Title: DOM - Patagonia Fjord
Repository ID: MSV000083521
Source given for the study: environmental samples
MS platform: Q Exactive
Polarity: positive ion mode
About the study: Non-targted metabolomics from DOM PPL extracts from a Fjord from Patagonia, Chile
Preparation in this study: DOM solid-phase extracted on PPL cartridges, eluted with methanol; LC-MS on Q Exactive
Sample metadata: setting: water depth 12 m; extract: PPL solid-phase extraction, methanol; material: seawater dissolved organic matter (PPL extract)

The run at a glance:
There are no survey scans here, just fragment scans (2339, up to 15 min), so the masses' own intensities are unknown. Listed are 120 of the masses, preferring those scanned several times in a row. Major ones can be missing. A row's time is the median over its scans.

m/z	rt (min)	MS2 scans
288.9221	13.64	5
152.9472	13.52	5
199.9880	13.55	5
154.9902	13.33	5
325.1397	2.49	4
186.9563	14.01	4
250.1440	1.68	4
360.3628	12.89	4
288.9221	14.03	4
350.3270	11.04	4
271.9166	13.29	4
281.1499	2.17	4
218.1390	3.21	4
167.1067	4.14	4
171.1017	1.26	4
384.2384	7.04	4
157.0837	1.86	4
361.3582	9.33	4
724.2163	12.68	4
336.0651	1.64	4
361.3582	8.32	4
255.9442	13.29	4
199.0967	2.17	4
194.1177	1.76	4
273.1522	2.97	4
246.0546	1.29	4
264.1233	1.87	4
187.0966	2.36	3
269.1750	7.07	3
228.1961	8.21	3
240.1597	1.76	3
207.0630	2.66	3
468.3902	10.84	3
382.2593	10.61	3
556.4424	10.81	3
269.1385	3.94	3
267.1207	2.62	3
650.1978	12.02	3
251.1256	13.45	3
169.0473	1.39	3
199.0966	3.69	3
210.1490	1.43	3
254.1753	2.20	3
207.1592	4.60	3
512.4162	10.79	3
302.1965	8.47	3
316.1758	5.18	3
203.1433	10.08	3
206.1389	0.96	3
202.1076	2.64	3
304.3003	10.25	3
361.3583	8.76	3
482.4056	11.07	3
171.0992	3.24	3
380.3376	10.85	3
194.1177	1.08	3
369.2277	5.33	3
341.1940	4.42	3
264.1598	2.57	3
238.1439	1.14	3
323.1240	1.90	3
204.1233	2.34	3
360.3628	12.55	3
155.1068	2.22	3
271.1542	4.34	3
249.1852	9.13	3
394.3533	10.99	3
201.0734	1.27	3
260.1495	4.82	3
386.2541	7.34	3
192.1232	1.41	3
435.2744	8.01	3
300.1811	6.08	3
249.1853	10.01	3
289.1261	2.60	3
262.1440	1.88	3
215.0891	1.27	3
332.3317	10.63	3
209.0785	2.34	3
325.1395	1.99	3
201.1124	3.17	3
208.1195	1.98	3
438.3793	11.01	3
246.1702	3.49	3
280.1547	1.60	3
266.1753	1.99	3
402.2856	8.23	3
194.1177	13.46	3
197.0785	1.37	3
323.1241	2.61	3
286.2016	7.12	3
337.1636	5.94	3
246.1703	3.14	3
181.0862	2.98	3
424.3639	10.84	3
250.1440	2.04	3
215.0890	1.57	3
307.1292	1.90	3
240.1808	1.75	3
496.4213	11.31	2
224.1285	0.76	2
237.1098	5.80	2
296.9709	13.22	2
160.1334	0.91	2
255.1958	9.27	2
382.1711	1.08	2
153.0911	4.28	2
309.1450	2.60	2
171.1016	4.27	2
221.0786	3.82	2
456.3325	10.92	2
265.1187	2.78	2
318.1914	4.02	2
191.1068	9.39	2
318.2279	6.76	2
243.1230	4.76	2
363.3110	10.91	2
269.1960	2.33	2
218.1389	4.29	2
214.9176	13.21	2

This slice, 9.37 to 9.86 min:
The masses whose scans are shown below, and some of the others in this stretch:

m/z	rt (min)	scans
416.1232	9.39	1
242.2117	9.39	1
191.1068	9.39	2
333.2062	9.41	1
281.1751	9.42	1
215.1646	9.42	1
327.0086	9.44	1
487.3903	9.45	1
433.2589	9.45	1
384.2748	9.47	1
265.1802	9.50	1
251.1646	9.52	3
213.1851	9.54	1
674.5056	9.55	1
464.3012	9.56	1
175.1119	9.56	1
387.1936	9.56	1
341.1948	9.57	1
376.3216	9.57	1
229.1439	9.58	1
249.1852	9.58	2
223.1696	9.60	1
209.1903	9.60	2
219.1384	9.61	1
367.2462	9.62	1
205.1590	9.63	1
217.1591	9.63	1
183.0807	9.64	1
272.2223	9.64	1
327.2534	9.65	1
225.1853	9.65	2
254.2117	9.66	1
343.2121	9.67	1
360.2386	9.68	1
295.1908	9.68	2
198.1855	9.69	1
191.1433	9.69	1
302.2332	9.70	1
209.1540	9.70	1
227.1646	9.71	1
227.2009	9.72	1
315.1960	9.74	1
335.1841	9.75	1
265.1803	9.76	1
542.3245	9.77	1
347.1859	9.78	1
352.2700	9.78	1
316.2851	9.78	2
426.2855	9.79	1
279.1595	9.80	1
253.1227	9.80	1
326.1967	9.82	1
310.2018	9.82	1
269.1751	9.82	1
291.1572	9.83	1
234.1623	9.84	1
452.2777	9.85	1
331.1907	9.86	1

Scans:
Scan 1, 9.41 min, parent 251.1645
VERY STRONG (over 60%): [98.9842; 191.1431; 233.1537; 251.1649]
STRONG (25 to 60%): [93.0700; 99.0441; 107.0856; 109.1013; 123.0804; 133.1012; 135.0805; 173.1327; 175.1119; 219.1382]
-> The ion is C15H23O3+. Estimated probability 1.00.
Peaks: m/z 93.0700 C7H9+; m/z 99.0441 C5H7O2+; m/z 107.0856 C8H11+; m/z 109.1013 C8H13+; m/z 173.1327 C13H17+ (C2H6O3 lost); m/z 175.1119 C12H15O+ (C3H8O2 lost); m/z 191.1431 C13H19O+ (C2H4O2 lost); m/z 219.1382 C14H19O2+ (CH4O lost); m/z 233.1537 C15H21O2+ (H2O lost); m/z 251.1649 C15H23O3+ precursor

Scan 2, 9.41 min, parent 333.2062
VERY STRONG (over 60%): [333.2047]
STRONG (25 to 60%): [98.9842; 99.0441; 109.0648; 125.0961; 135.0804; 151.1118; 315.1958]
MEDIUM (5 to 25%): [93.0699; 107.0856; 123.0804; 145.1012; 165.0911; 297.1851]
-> The ion is C20H29O4+. Estimated probability 1.00.
Peaks: m/z 93.0699 C7H9+; m/z 99.0441 C5H7O2+; m/z 107.0856 C8H11+; m/z 109.0648 C7H9O+; m/z 125.0961 C8H13O+; m/z 145.1012 C11H13+; m/z 151.1118 C10H15O+; m/z 165.0911 C10H13O2+; m/z 297.1851 C20H25O2+ (2 H2O lost); m/z 315.1958 C20H27O3+ (H2O lost); m/z 333.2047 C20H29O4+ precursor

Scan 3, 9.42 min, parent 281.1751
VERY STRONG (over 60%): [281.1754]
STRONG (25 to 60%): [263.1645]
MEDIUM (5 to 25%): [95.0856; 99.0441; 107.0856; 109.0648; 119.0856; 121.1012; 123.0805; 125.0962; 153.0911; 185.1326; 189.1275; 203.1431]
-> Level 3: related to the [M+H-H2O]+ ion of Dihydroartemisinin, CC1CCC2C(C)C(O)OC3OC4(C)CCC1C32OO4, with +CH2 (+14.0157 Da). That gives C16H25O4+. Treat the relationship as a lead only.
Peaks: m/z 95.0856 C7H11+; m/z 107.0856 C8H11+; m/z 109.0648 C7H9O+; m/z 119.0856 C9H11+; m/z 125.0962 C8H13O+; m/z 185.1326 C14H17+; m/z 189.1275 C13H17O+ (C3H8O3 lost); m/z 203.1431 C14H19O+ (C2H6O3 lost); m/z 263.1645 C16H23O3+ (H2O lost); m/z 281.1754 C16H25O4+ precursor

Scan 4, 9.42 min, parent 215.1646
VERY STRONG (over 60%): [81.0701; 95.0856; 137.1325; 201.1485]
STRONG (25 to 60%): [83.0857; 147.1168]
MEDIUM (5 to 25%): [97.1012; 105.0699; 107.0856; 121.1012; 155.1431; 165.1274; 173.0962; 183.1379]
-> Ion C12H23O3+, likely [M+H]+ of C12H22O3; structure open. Estimated probability 0.99.
Peaks: m/z 81.0701 C6H9+; m/z 83.0857 C6H11+; m/z 95.0856 C7H11+; m/z 97.1012 C7H13+; m/z 105.0699 C8H9+; m/z 107.0856 C8H11+; m/z 137.1325 C10H17+ (C2H6O3 lost); m/z 147.1168 C11H15+; m/z 155.1431 C10H19O+ (C2H4O2 lost); m/z 165.1274 C11H17O+; m/z 183.1379 C11H19O2+ (CH4O lost); m/z 201.1485 C11H21O3+ (CH2 lost)

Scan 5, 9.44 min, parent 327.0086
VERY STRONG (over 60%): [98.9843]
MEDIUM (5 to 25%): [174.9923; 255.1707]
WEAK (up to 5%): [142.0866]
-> Tentative composition C9H19Cl3O4P+. Estimated probability 0.80.
Ranked candidates for C9H18Cl3O4P [M+H]+: 0.36 Tris(2-chloropropyl) phosphate, CC(Cl)COP(=O)(OCC(C)Cl)OCC(C)Cl; 0.17 Tris(1-chloro-2-propyl)phosphate, CC(CCl)OP(=O)(OC(C)CCl)OC(C)CCl; 0.06 bis(1-chloropropan-2-yl) 2-chloropropyl phosphate, CC(Cl)COP(=O)(OC(C)CCl)OC(C)CCl; 0.04 1-chloropropan-2-yl bis(2-chloropropyl) phosphate, CC(Cl)COP(=O)(OCC(C)Cl)OC(C)CCl; 0.04 Tris(3-chloropropyl) phosphate, O=P(OCCCCl)(OCCCCl)OCCCCl; 0.33 other

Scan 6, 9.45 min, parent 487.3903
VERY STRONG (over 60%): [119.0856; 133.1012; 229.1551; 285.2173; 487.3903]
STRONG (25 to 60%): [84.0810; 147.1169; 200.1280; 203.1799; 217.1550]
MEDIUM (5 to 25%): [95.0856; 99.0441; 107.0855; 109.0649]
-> Tentative composition C30H51N2O3+. Estimated probability 0.60.
Peaks: m/z 84.0810 C5H10N+; m/z 95.0856 C7H11+; m/z 99.0441 C5H7O2+; m/z 107.0855 C8H11+; m/z 109.0649 C7H9O+; m/z 119.0856 C9H11+; m/z 147.1169 C11H15+; m/z 200.1280 C10H18NO3+; m/z 203.1799 C15H23+; m/z 217.1550 C10H21N2O3+; m/z 229.1551 C11H21N2O3+; m/z 285.2173 C15H29N2O3+; m/z 487.3903 C30H51N2O3+ precursor

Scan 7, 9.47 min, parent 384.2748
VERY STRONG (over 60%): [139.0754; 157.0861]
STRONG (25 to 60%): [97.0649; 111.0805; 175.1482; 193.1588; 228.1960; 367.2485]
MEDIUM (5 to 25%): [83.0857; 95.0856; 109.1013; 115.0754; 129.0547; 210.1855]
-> The ion is C21H38NO5+. Estimated probability 0.97.
Peaks: m/z 83.0857 C6H11+; m/z 95.0856 C7H11+; m/z 97.0649 C6H9O+; m/z 109.1013 C8H13+; m/z 111.0805 C7H11O+; m/z 115.0754 C6H11O2+; m/z 129.0547 C6H9O3+; m/z 139.0754 C8H11O2+; m/z 157.0861 C8H13O3+; m/z 175.1482 C13H19+; m/z 193.1588 C13H21O+; m/z 210.1855 C13H24NO+; m/z 228.1960 C13H26NO2+; m/z 367.2485 C21H35O5+ (NH3 lost)

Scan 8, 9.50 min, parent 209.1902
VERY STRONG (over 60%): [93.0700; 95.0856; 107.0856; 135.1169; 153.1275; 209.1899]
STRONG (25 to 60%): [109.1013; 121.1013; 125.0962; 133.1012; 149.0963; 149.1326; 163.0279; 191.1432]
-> The ion is C14H25O+. Estimated probability 1.00.
Peaks: m/z 93.0700 C7H9+; m/z 95.0856 C7H11+; m/z 107.0856 C8H11+; m/z 109.1013 C8H13+; m/z 125.0962 C8H13O+ (C6H12 lost); m/z 135.1169 C10H15+ (C4H10O lost); m/z 149.1326 C11H17+ (C3H8O lost); m/z 153.1275 C10H17O+ (C4H8 lost); m/z 209.1899 C14H25O+ precursor

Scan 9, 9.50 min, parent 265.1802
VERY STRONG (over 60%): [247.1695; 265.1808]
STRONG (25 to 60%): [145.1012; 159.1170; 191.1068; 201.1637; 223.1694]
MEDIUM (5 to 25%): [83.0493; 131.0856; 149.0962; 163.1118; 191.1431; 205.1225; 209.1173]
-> Ion C16H25O3+, likely [M+H]+ of C16H24O3; structure open. Estimated probability 0.85.
Peaks: m/z 83.0493 C5H7O+; m/z 131.0856 C10H11+; m/z 145.1012 C11H13+; m/z 159.1170 C12H15+; m/z 163.1118 C11H15O+; m/z 191.1068 C12H15O2+ (C4H10O lost); m/z 191.1431 C13H19O+ (C3H6O2 lost); m/z 201.1637 C15H21+ (CH2O2 + H2O lost); m/z 205.1225 C13H17O2+ (C3H8O lost); m/z 209.1173 C12H17O3+ (C4H8 lost); m/z 223.1694 C14H23O2+ (C2H2O lost); m/z 247.1695 C16H23O2+ (H2O lost); m/z 265.1808 C16H25O3+ precursor

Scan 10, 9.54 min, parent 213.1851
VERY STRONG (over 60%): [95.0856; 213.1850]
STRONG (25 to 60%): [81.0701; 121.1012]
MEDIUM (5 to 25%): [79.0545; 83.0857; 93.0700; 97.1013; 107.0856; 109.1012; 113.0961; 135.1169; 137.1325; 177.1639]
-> Ion C13H25O2+, likely [M+H]+ of C13H24O2; structure open. Estimated probability 0.91.
Peaks: m/z 79.0545 C6H7+; m/z 81.0701 C6H9+; m/z 83.0857 C6H11+; m/z 93.0700 C7H9+; m/z 95.0856 C7H11+; m/z 97.1013 C7H13+; m/z 107.0856 C8H11+; m/z 109.1012 C8H13+; m/z 113.0961 C7H13O+; m/z 135.1169 C10H15+; m/z 137.1325 C10H17+ (C3H8O2 lost); m/z 177.1639 C13H21+ (2 H2O lost); m/z 213.1850 C13H25O2+ precursor

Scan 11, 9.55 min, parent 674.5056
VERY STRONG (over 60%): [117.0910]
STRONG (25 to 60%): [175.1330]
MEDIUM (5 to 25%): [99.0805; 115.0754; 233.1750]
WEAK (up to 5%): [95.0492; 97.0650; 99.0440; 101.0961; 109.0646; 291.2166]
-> Tentatively PPG (11), CC(O)COC(C)COC(C)COC(C)COC(C)COC(C)COC(C)COC(C)COC(C)COC(C)COC(C)CO (C33H68O12, [M+NH4]+). Estimated probability 0.68. Likely class: Organooxygen compounds.
Peaks: m/z 99.0805 C6H11O+; m/z 115.0754 C6H11O2+; m/z 117.0910 C6H13O2+; m/z 175.1330 C9H19O3+; m/z 233.1750 C12H25O4+
Ranked candidates for C33H68O12 [M+NH4]+: 0.68 PPG (11), CC(O)COC(C)COC(C)COC(C)COC(C)COC(C)COC(C)COC(C)COC(C)COC(C)COC(C)CO; 0.32 other

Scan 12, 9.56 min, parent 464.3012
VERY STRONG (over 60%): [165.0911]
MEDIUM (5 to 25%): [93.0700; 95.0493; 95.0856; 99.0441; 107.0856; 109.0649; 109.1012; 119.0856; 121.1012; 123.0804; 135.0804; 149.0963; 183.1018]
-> The ion is C26H42NO6+. Estimated probability 0.99.
Peaks: m/z 93.0700 C7H9+; m/z 95.0493 C6H7O+; m/z 95.0856 C7H11+; m/z 99.0441 C5H7O2+; m/z 107.0856 C8H11+; m/z 109.0649 C7H9O+; m/z 109.1012 C8H13+; m/z 119.0856 C9H11+; m/z 165.0911 C10H13O2+; m/z 183.1018 C10H15O3+

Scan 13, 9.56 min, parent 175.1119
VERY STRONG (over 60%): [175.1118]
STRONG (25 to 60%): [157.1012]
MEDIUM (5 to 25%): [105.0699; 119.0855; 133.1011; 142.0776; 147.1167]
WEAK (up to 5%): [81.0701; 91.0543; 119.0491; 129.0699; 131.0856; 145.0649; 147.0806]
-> The ion is C12H15O+. Estimated probability 1.00.
Peaks: m/z 81.0701 C6H9+ (C6H6O lost); m/z 91.0543 C7H7+ (C5H8O lost); m/z 105.0699 C8H9+ (C4H6O lost); m/z 119.0491 C8H7O+ (C4H8 lost); m/z 119.0855 C9H11+ (C3H4O lost); m/z 129.0699 C10H9+ (C2H6O lost); m/z 131.0856 C10H11+ (C2H4O lost); m/z 142.0776 C11H10+•; m/z 145.0649 C10H9O+ (C2H6 lost); m/z 147.0806 C10H11O+ (C2H4 lost); m/z 147.1167 C11H15+ (CO lost); m/z 157.1012 C12H13+ (H2O lost); m/z 175.1118 C12H15O+ precursor

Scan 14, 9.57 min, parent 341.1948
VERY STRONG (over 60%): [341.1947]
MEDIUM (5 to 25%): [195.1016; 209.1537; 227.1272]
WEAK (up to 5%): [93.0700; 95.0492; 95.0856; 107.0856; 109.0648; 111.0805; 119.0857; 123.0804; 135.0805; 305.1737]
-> Ion C18H29O6+, likely [M+H]+ of C18H28O6; structure open. Estimated probability 0.87.
Peaks: m/z 93.0700 C7H9+; m/z 95.0492 C6H7O+; m/z 95.0856 C7H11+; m/z 107.0856 C8H11+; m/z 109.0648 C7H9O+; m/z 111.0805 C7H11O+; m/z 119.0857 C9H11+; m/z 195.1016 C11H15O3+; m/z 209.1537 C13H21O2+; m/z 227.1272 C12H19O4+; m/z 341.1947 C18H29O6+ precursor

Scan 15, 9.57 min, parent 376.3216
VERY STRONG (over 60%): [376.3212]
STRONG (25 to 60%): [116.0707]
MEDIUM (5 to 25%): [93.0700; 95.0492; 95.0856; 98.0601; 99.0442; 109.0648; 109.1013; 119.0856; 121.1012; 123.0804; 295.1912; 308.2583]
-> Tentative composition C24H42NO2+. Estimated probability 0.65.
Peaks: m/z 93.0700 C7H9+; m/z 95.0492 C6H7O+; m/z 95.0856 C7H11+; m/z 98.0601 C5H8NO+; m/z 99.0442 C5H7O2+; m/z 109.0648 C7H9O+; m/z 109.1013 C8H13+; m/z 116.0707 C5H10NO2+; m/z 119.0856 C9H11+; m/z 308.2583 C19H34NO2+ (C5H8 lost); m/z 376.3212 C24H42NO2+ precursor

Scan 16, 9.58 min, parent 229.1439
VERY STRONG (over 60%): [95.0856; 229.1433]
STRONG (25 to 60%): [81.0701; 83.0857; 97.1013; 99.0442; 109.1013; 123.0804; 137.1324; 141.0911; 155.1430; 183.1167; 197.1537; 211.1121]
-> Tentative composition C12H21O4+. Estimated probability 0.89.
Peaks: m/z 81.0701 C6H9+; m/z 83.0857 C6H11+; m/z 95.0856 C7H11+; m/z 97.1013 C7H13+; m/z 99.0442 C5H7O2+; m/z 109.1013 C8H13+; m/z 137.1324 C10H17+ (C2H4O4 lost); m/z 141.0911 C8H13O2+ (C4H8O2 lost); m/z 155.1430 C10H19O+ (C2H2O3 lost); m/z 229.1433 C12H21O4+ precursor

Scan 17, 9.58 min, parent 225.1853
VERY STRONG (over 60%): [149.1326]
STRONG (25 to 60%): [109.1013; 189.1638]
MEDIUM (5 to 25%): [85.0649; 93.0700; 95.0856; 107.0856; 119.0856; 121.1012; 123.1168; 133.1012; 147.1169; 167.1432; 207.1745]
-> Ion C14H25O2+, likely [M+H]+ of C14H24O2; structure open. Estimated probability 0.74.
Peaks: m/z 85.0649 C5H9O+; m/z 93.0700 C7H9+; m/z 95.0856 C7H11+; m/z 107.0856 C8H11+; m/z 109.1013 C8H13+; m/z 119.0856 C9H11+; m/z 123.1168 C9H15+; m/z 147.1169 C11H15+; m/z 149.1326 C11H17+ (C3H8O2 lost); m/z 167.1432 C11H19O+ (C3H6O lost); m/z 189.1638 C14H21+ (2 H2O lost); m/z 207.1745 C14H23O+ (H2O lost)

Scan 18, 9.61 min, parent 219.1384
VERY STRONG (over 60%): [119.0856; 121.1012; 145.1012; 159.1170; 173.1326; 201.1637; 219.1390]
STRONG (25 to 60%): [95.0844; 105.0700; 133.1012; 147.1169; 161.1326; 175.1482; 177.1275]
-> The ion is C14H19O2+. Estimated probability 0.99.
Peaks: m/z 105.0700 C8H9+; m/z 119.0856 C9H11+; m/z 145.1012 C11H13+ (C3H6O2 lost); m/z 147.1169 C11H15+ (C3H4O2 lost); m/z 159.1170 C12H15+ (C2H4O2 lost); m/z 161.1326 C12H17+ (C2H2O2 lost); m/z 173.1326 C13H17+ (CH2O2 lost); m/z 175.1482 C13H19+ (CO2 lost); m/z 177.1275 C12H17O+ (C2H2O lost); m/z 219.1390 C14H19O2+ precursor

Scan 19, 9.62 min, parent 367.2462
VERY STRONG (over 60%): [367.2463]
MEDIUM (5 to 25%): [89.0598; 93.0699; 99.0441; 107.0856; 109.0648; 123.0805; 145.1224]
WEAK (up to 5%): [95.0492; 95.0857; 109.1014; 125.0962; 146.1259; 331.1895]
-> Tentative composition C21H35O5+. Estimated probability 0.66.
Peaks: m/z 93.0699 C7H9+; m/z 95.0492 C6H7O+; m/z 95.0857 C7H11+; m/z 99.0441 C5H7O2+; m/z 107.0856 C8H11+; m/z 109.0648 C7H9O+; m/z 109.1014 C8H13+; m/z 125.0962 C8H13O+; m/z 145.1224 C8H17O2+; m/z 367.2463 C21H35O5+ precursor

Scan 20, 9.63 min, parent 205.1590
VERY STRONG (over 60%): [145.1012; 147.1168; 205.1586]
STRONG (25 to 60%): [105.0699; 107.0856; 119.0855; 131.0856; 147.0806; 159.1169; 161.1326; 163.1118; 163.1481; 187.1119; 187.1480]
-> The ion is C14H21O+. Estimated probability 1.00.
Peaks: m/z 105.0699 C8H9+; m/z 107.0856 C8H11+ (C6H10O lost); m/z 119.0855 C9H11+ (C5H10O lost); m/z 131.0856 C10H11+ (C4H10O lost); m/z 145.1012 C11H13+ (C3H8O lost); m/z 147.0806 C10H11O+ (C4H10 lost); m/z 147.1168 C11H15+ (C3H6O lost); m/z 159.1169 C12H15+ (C2H6O lost); m/z 161.1326 C12H17+ (C2H4O lost); m/z 163.1118 C11H15O+ (C3H6 lost); m/z 163.1481 C12H19+ (C2H2O lost); m/z 187.1480 C14H19+ (H2O lost); m/z 205.1586 C14H21O+ precursor

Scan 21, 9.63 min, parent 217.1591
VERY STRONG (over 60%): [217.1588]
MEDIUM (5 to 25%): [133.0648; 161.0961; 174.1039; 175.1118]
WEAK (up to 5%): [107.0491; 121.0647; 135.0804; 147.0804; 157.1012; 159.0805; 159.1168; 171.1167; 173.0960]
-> The ion is C15H21O+. Estimated probability 1.00.
Peaks: m/z 107.0491 C7H7O+; m/z 121.0647 C8H9O+ (C7H12 lost); m/z 133.0648 C9H9O+ (C6H12 lost); m/z 147.0804 C10H11O+ (C5H10 lost); m/z 157.1012 C12H13+ (C3H8O lost); m/z 159.0805 C11H11O+ (C4H10 lost); m/z 159.1168 C12H15+ (C3H6O lost); m/z 161.0961 C11H13O+ (C4H8 lost); m/z 171.1167 C13H15+ (C2H6O lost); m/z 173.0960 C12H13O+ (C3H8 lost); m/z 174.1039 C12H14O+•; m/z 175.1118 C12H15O+ (C3H6 lost); m/z 217.1588 C15H21O+ precursor

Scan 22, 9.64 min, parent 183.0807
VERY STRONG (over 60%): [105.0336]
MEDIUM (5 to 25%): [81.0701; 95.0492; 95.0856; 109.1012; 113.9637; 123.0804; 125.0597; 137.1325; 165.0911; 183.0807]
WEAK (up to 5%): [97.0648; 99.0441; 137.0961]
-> Benzophenone, O=C(c1ccccc1)c1ccccc1; C13H10O, [M+H]+. No standard was run. Estimated probability 0.92. Likely class: Benzene and substituted derivatives.
Peaks: m/z 95.0492 C6H7O+ (C7H4 lost); m/z 105.0336 C7H5O+ benzoyl; m/z 183.0807 C13H11O+ precursor
Ranked candidates for C13H10O [M+H]+: 0.92 Benzophenone, O=C(c1ccccc1)c1ccccc1; 0.08 other

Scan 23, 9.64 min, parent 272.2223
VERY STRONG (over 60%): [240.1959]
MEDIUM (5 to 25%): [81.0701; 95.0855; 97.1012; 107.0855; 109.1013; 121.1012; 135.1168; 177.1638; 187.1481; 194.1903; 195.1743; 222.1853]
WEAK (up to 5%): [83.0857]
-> The ion is C15H30NO3+. Estimated probability 1.00.
Peaks: m/z 81.0701 C6H9+; m/z 83.0857 C6H11+; m/z 95.0855 C7H11+; m/z 97.1012 C7H13+; m/z 107.0855 C8H11+; m/z 109.1013 C8H13+; m/z 135.1168 C10H15+; m/z 177.1638 C13H21+; m/z 187.1481 C14H19+; m/z 194.1903 C13H24N+ (C2H6O3 lost); m/z 195.1743 C13H23O+ (C2H7NO2 lost); m/z 222.1853 C14H24NO+; m/z 240.1959 C14H26NO2+ (CH4O lost)

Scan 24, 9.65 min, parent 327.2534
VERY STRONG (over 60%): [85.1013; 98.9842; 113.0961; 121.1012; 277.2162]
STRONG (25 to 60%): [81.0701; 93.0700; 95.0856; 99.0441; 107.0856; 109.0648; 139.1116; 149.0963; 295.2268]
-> Ion C19H35O4+, likely [M+H]+ of C19H34O4; structure open. Estimated probability 0.91.
Peaks: m/z 81.0701 C6H9+; m/z 85.1013 C6H13+; m/z 93.0700 C7H9+; m/z 95.0856 C7H11+; m/z 99.0441 C5H7O2+; m/z 107.0856 C8H11+; m/z 109.0648 C7H9O+; m/z 113.0961 C7H13O+; m/z 139.1116 C9H15O+; m/z 277.2162 C18H29O2+; m/z 295.2268 C18H31O3+ (CH4O lost)

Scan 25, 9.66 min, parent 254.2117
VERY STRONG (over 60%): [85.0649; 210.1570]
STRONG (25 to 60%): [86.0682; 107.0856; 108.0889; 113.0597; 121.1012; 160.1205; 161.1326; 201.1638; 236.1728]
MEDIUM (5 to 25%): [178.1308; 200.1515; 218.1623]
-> The ion is C15H28NO2+. Some main peaks are unassigned, so the spectrum may be mixed.

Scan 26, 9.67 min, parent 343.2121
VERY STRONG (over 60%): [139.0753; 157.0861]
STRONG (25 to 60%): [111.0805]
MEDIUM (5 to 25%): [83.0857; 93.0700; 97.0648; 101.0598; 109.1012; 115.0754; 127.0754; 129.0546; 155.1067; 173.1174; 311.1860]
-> Ion C18H31O6+, likely [M+H]+ of C18H30O6; structure open. Estimated probability 0.86.
Peaks: m/z 83.0857 C6H11+; m/z 93.0700 C7H9+; m/z 97.0648 C6H9O+; m/z 101.0598 C5H9O2+; m/z 109.1012 C8H13+; m/z 111.0805 C7H11O+; m/z 115.0754 C6H11O2+; m/z 127.0754 C7H11O2+; m/z 129.0546 C6H9O3+; m/z 139.0753 C8H11O2+; m/z 155.1067 C9H15O2+; m/z 157.0861 C8H13O3+; m/z 173.1174 C9H17O3+; m/z 311.1860 C17H27O5+ (CH4O lost)

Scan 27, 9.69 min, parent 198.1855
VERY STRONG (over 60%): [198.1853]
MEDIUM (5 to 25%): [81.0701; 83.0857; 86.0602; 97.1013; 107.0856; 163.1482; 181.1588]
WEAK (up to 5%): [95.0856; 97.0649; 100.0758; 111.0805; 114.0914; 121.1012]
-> The ion is C12H24NO+. Estimated probability 1.00.
Peaks: m/z 81.0701 C6H9+; m/z 83.0857 C6H11+; m/z 86.0602 C4H8NO+; m/z 95.0856 C7H11+; m/z 97.0649 C6H9O+; m/z 97.1013 C7H13+; m/z 100.0758 C5H10NO+ (C7H14 lost); m/z 107.0856 C8H11+; m/z 111.0805 C7H11O+ (C5H13N lost); m/z 114.0914 C6H12NO+ (C6H12 lost); m/z 163.1482 C12H19+ (H2O + NH3 lost); m/z 181.1588 C12H21O+ (NH3 lost); m/z 198.1853 C12H24NO+ precursor

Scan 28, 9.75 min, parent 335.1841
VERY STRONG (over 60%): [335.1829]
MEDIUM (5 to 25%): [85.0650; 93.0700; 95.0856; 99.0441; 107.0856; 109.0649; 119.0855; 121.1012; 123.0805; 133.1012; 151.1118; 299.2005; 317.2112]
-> Ion C17H28NaO5+, likely [M+Na]+ of C17H28O5; structure open. Estimated probability 0.79.
Peaks: m/z 85.0650 C5H9O+; m/z 93.0700 C7H9+; m/z 95.0856 C7H11+; m/z 99.0441 C5H7O2+; m/z 107.0856 C8H11+; m/z 109.0649 C7H9O+; m/z 119.0855 C9H11+; m/z 151.1118 C10H15O+; m/z 335.1829 C17H28NaO5+ precursor

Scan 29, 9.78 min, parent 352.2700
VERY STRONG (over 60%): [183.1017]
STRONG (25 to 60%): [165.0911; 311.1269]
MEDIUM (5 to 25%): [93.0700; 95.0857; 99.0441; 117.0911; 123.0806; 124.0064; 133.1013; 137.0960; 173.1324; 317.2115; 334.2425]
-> By mass alone: 137.0960 C9H13O+, 117.0911 C6H13O2+, 99.0441 C5H7O2+, 95.0857 C7H11+, 93.0700 C7H9+.

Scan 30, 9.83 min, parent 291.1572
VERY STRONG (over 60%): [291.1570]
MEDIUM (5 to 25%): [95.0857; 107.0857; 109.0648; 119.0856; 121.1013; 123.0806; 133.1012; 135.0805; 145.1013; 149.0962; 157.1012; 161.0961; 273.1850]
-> Ion C15H24NaO4+, likely [M+Na]+ of C15H24O4; structure open. Estimated probability 0.97.
Peaks: m/z 95.0857 C7H11+; m/z 107.0857 C8H11+; m/z 109.0648 C7H9O+; m/z 119.0856 C9H11+; m/z 145.1013 C11H13+; m/z 157.1012 C12H13+; m/z 161.0961 C11H13O+; m/z 291.1570 C15H24NaO4+ precursor

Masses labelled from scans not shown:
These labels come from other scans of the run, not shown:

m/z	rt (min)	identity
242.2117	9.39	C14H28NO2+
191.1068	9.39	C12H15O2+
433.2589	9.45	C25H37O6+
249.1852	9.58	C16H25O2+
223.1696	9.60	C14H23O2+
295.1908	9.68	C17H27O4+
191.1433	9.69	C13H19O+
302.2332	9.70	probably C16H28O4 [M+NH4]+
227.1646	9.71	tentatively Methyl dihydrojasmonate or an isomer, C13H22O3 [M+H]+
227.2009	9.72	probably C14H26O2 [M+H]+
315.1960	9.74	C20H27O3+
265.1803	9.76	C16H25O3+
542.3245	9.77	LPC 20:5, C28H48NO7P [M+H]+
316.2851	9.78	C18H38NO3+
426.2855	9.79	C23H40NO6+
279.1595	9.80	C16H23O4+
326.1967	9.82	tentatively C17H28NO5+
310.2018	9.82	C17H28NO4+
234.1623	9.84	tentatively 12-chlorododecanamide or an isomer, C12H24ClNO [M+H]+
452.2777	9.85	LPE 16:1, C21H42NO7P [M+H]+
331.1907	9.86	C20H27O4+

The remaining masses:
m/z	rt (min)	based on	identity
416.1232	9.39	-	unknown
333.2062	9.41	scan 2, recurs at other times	C20H29O4+ (perhaps background, or a peak's tail)
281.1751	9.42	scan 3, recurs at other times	C16H25O4+ (perhaps background, or a peak's tail)
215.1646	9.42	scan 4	probably C12H22O3 [M+H]+
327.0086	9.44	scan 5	tentatively C9H19Cl3O4P+
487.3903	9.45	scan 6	tentatively C30H51N2O3+
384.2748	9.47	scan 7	C21H38NO5+
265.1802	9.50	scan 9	probably C16H24O3 [M+H]+
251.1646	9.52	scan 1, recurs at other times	C15H23O3+ (perhaps background, or a peak's tail)
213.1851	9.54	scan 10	probably C13H24O2 [M+H]+
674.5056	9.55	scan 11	tentatively PPG (11), C33H68O12 [M+NH4]+, usually a lab contaminant
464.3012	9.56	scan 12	C26H42NO6+
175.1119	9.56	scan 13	C12H15O+
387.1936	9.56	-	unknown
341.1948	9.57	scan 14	probably C18H28O6 [M+H]+
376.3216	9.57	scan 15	tentatively C24H42NO2+
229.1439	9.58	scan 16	tentatively C12H21O4+
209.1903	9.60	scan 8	C14H25O+
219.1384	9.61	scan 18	C14H19O2+
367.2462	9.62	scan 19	tentatively C21H35O5+
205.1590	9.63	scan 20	C14H21O+
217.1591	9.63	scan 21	C15H21O+
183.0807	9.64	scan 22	Benzophenone, C13H10O [M+H]+, usually a lab contaminant
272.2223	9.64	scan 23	C15H30NO3+
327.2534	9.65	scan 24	probably C19H34O4 [M+H]+
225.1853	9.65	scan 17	probably C14H24O2 [M+H]+
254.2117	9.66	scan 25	probably C15H28NO2+ (the spectrum may be mixed)
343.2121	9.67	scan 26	probably C18H30O6 [M+H]+
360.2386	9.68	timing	probably [M+NH4]+ of the molecule that gives 343.2121 (C18H30O6)
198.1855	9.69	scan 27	C12H24NO+
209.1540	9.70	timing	probably [M+H-H2O]+ of the molecule that gives 227.1646 (tentatively Methyl dihydrojasmonate or an isomer)
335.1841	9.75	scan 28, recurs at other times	probably C17H28O5 [M+Na]+ (perhaps background, or a peak's tail)
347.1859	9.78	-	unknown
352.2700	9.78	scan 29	unknown
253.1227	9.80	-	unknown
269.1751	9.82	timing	probably [M+H]+ of the molecule that gives 291.1572 (C15H24O4)
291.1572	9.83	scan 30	probably C15H24O4 [M+Na]+

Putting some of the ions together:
- At 9.67 min, 2 masses probably come from one molecule, C18H30O6: 343.2121 [M+H]+ and 360.2386 [M+NH4]+.
- At 9.71 min, 2 masses probably come from one molecule, tentatively Methyl dihydrojasmonate or an isomer (C13H22O3): 227.1646 [M+H]+ and 209.1540 [M+H-H2O]+.
- At 9.83 min, 2 masses probably come from one molecule, C15H24O4: 291.1572 [M+Na]+ and 269.1751 [M+H]+.